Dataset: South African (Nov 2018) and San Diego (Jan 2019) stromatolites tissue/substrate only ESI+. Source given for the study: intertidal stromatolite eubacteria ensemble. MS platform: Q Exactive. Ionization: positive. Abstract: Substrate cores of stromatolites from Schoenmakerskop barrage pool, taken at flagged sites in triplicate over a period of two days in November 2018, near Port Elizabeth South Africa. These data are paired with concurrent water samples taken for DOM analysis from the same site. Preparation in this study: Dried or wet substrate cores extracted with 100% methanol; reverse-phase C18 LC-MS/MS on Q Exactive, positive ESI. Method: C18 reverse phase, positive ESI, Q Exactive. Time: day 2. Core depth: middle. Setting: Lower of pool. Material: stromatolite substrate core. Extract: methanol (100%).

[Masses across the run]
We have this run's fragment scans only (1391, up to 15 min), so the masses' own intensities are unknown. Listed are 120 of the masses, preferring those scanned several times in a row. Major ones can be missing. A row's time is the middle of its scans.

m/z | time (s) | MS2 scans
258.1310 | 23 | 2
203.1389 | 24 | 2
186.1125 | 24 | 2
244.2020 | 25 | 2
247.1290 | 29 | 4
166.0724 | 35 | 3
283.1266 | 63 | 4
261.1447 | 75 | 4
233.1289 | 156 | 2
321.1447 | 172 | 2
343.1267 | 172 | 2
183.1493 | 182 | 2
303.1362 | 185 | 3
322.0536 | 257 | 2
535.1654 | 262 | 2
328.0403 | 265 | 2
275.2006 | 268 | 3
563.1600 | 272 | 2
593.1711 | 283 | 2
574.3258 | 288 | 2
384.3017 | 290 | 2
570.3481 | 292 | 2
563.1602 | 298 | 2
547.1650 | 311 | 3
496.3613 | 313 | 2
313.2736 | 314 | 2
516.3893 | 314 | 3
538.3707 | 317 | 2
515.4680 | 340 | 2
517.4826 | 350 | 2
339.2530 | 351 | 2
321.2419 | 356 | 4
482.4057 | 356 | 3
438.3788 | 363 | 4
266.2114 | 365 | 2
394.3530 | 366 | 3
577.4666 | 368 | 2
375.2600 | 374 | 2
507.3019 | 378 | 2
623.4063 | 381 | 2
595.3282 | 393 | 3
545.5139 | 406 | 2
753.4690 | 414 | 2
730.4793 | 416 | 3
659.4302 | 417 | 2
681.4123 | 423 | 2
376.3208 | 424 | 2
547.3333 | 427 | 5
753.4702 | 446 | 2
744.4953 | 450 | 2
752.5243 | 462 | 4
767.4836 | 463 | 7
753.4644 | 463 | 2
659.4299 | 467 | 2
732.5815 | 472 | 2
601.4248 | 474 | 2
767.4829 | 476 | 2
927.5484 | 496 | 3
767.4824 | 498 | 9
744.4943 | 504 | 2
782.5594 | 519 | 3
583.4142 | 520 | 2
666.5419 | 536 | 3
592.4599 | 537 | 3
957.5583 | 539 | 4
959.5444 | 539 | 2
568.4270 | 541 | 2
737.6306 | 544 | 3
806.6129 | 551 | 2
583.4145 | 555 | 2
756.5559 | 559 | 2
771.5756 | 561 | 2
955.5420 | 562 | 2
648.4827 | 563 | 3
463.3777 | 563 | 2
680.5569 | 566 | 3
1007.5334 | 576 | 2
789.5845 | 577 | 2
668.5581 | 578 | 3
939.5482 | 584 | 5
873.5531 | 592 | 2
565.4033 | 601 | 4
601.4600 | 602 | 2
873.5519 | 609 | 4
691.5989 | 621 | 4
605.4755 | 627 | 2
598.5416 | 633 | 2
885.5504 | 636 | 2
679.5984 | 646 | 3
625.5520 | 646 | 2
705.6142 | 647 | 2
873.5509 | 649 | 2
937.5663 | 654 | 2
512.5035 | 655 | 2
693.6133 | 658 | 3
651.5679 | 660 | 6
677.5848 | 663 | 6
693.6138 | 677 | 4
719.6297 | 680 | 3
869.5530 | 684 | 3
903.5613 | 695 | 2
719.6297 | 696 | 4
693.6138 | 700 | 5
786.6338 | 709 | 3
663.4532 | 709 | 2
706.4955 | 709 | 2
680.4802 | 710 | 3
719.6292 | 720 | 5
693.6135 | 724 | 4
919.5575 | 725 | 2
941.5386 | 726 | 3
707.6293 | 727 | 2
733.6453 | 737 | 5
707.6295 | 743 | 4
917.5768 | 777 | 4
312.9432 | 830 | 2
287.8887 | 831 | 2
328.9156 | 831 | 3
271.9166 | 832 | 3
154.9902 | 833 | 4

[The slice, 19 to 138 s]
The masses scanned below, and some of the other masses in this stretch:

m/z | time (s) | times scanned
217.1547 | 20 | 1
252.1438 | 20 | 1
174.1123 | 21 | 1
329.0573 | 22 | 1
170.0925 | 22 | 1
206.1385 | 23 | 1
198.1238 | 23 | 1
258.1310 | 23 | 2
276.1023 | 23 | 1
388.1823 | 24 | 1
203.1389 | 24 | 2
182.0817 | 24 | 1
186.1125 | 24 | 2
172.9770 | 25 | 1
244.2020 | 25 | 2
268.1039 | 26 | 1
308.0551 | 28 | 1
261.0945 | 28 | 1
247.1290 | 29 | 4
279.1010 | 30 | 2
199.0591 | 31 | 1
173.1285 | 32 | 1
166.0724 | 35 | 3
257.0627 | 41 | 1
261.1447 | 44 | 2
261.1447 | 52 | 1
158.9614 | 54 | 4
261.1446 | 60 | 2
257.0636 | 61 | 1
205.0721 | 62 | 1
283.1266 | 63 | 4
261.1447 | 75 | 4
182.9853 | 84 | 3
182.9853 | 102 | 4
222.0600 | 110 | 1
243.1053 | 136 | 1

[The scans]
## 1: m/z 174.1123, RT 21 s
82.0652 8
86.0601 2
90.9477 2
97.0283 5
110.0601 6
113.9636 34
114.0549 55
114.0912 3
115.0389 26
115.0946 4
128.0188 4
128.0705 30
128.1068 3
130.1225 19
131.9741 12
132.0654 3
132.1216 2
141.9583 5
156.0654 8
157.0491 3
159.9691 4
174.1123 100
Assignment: Likely formula C8H15NO3 ([M+H]+, ion C8H16NO3+).
Assigned peaks: 82.0652 C5H8N+ | 86.0601 C4H8NO+ | 97.0283 C5H5O2+ | 110.0601 C6H8NO+ | 114.0549 C5H8NO2+ | 114.0912 C6H12NO+ | 115.0389 C5H7O3+ | 128.0705 C6H10NO2+ | 128.1068 C7H14NO+ | 130.1225 C7H16NO+ | 132.0654 C5H10NO3+ | 174.1123 C8H16NO3+ precursor

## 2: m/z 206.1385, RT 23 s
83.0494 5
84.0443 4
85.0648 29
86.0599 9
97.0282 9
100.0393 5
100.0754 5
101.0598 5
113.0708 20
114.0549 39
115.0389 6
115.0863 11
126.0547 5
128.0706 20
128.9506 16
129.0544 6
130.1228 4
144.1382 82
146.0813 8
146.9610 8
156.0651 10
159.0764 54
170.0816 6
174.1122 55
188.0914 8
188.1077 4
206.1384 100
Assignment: Likely formula C9H19NO4 ([M+H]+, ion C9H20NO4+).
Assigned peaks: 83.0494 C5H7O+ | 84.0443 C4H6NO+ | 85.0648 C5H9O+ | 86.0599 C4H8NO+ | 97.0282 C5H5O2+ | 100.0393 C4H6NO2+ | 100.0754 C5H10NO+ | 101.0598 C5H9O2+ | 126.0547 C6H8NO2+ | 128.0706 C6H10NO2+ | 129.0544 C6H9O3+ | 130.1228 C7H16NO+ | 144.1382 C8H18NO+ | 146.0813 C6H12NO3+ | 174.1122 C8H16NO3+ | 206.1384 C9H20NO4+ precursor

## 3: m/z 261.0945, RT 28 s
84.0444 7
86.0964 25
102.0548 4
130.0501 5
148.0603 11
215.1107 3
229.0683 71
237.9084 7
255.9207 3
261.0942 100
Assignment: Mass differences fit CH4O to 229.0683. By mass alone: 130.0501 C5H8NO3+, 102.0548 C4H8NO2+, 86.0964 C5H12N+, 84.0444 C4H6NO+. Often a marker: 86.0964 (leucine or isoleucine immonium); isomers are possible.

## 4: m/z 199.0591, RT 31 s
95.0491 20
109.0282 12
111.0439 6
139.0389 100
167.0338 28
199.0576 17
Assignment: Ion formula probably C7H12NaO5+.
Assigned peaks: 95.0491 C6H7O+ | 109.0282 C6H5O2+ | 111.0439 C6H7O2+ | 139.0389 C7H7O3+ | 199.0576 C7H12NaO5+ precursor

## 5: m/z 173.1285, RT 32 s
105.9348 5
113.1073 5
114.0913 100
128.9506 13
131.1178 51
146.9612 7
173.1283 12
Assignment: [M+H]+ of C8H16N2O2, probably N-(4-acetamidobutyl)acetamide, CC(=O)NCCCCNC(C)=O.
Structure candidates for C8H16N2O2 [M+H]+, most likely first: N-(4-acetamidobutyl)acetamide, CC(=O)NCCCCNC(C)=O 0.75 | none of these 0.25
Assigned peaks: 113.1073 C6H13N2+ | 114.0913 C6H12NO+ (*CCCCNC(C)=O) | 131.1178 C6H15N2O+ | 173.1283 C8H17N2O2+ precursor

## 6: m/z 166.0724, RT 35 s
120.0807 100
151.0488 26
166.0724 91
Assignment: Ion formula probably C6H8N5O+.

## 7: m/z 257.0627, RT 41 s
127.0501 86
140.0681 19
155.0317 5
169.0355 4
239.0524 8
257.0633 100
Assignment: By mass alone: 127.0501 C5H7N2O2+. Tentative formulas, best first: C7H9N6O5+, score 0.17; C7H17N2O4S2+, score 0.10.

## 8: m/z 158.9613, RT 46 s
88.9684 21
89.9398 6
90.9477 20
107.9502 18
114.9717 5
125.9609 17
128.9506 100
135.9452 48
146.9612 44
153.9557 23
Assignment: Likely salt cluster ion.

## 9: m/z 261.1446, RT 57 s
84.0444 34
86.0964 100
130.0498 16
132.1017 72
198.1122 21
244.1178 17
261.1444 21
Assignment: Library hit: gamma-Glutamylleucine; C11H20N2O5; [M+H]+; O=C(O)C(CC(C)C)NC(=O)CCC(N)C(=O)O. A positional isomer or stereoisomer could give the same spectrum. Compound class: Carboxylic acids and derivatives.
Assigned peaks: 84.0444 C4H6NO+ | 86.0964 C5H12N+ | 130.0498 C5H8NO3+ | 132.1017 C6H14NO2+ | 198.1122 C10H16NO3+ | 244.1178 C11H18NO5+ | 261.1444 C11H21N2O5+ precursor

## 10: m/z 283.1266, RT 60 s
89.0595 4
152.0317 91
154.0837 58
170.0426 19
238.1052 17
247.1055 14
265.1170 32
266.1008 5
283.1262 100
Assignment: Appears at about the same time as scan 9, and together they fit one molecule, C11H20N2O5, as [M+H]+ there and [M+Na]+ here. [M+Na]+ of C11H20N2O5; a weak lead is gamma-Glutamylleucine, CC(C)CC(NC(=O)CCC(N)C(=O)O)C(=O)O or something close to it.
Structure candidates for C11H20N2O5 [M+Na]+, most likely first: gamma-Glutamylleucine, CC(C)CC(NC(=O)CCC(N)C(=O)O)C(=O)O 0.15 | gamma-Glu-Ile, CCC(C)C(NC(=O)CCC(N)C(=O)O)C(=O)O 0.05 | none of these 0.80
Assigned peaks: 89.0595 C4H9O2+ | 152.0317 C5H7NNaO3+ | 154.0837 C6H13NNaO2+ | 170.0426 C5H9NNaO4+ | 238.1052 C10H17NNaO4+ | 265.1170 C11H18N2NaO4+ | 266.1008 C11H17NNaO5+ | 283.1262 C11H20N2NaO5+ precursor

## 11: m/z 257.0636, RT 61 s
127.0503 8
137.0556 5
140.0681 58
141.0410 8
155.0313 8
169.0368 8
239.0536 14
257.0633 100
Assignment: Mass differences fit H2O to 239.0536. By mass alone: 127.0503 C5H7N2O2+.

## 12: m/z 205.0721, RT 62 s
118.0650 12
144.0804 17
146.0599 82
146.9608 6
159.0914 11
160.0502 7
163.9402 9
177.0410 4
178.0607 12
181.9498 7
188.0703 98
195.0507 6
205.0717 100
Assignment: Mass differences fit HCN to 178.0607. By mass alone: 144.0804 C10H10N+.

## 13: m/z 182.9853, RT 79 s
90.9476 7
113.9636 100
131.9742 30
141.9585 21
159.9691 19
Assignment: Likely inorganic or metal-containing ion.

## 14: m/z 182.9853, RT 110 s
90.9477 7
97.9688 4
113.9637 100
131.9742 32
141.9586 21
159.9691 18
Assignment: Likely inorganic or metal-containing ion.

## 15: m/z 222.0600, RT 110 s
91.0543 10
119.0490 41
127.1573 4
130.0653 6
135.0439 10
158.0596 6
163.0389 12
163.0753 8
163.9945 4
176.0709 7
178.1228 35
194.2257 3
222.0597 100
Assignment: By mass alone: 130.0653 C9H8N+, 91.0543 C7H7+. Often a marker: 91.0543 (benzyl or tropylium); isomers are possible.

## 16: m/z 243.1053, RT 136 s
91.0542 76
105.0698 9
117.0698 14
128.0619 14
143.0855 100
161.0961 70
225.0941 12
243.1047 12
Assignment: Likely formula C12H18O3S ([M+H]+, ion C12H19O3S+). Class: Benzene and substituted derivatives.
Assigned peaks: 91.0542 C7H7+ | 105.0698 C8H9+ | 117.0698 C9H9+ | 128.0619 C10H8+• | 143.0855 C11H11+ | 161.0961 C11H13O+ | 225.0941 C12H17O2S+ | 243.1047 C12H19O3S+ precursor

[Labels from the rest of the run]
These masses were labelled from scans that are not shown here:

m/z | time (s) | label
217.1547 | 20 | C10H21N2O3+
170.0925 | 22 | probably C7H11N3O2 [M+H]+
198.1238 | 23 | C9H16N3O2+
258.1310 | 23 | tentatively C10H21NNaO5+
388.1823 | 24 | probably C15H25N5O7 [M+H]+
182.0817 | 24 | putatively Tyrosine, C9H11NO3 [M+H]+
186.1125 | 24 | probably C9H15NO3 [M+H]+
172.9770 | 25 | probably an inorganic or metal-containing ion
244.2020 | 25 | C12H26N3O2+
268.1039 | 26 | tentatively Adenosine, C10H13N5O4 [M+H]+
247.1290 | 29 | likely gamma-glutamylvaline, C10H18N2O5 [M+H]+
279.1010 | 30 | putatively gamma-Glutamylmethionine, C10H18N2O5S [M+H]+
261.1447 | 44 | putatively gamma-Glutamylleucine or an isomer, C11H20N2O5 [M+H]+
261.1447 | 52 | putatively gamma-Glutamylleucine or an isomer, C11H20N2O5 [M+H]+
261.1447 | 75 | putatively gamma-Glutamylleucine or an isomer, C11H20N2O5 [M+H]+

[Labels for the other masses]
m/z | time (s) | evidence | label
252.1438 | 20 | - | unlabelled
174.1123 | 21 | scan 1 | probably C8H15NO3 [M+H]+
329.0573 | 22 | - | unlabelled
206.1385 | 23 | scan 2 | probably C9H19NO4 [M+H]+
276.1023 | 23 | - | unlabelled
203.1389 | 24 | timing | probably [M+NH4]+ of the molecule that gives 186.1125 (C9H15NO3)
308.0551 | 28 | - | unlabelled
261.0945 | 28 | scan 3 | unlabelled
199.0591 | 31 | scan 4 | tentatively C7H12NaO5+
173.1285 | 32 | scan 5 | likely N-(4-acetamidobutyl)acetamide, C8H16N2O2 [M+H]+
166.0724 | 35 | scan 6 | tentatively C6H8N5O+
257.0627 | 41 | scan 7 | unlabelled
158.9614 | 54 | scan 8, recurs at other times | probably a salt cluster ion (perhaps background, or a peak's tail)
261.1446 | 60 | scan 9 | putatively gamma-Glutamylleucine or an isomer, C11H20N2O5 [M+H]+
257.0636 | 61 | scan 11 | unlabelled
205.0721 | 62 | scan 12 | unlabelled
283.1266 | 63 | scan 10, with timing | probably [M+Na]+ of the molecule that gives 261.1446 (putatively gamma-Glutamylleucine or an isomer)
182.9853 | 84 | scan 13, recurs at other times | probably an inorganic or metal-containing ion (perhaps background, or a peak's tail)
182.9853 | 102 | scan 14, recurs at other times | probably an inorganic or metal-containing ion (perhaps background, or a peak's tail)
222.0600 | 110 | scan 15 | unlabelled
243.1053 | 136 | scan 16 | probably C12H18O3S [M+H]+

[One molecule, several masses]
- At 24 s, 2 masses probably come from one molecule, C9H15NO3: 186.1125 [M+H]+ and 203.1389 [M+NH4]+.
- At 60 s, 2 masses probably come from one molecule, putatively gamma-Glutamylleucine or an isomer (C11H20N2O5): 261.1446 [M+H]+ and 283.1266 [M+Na]+.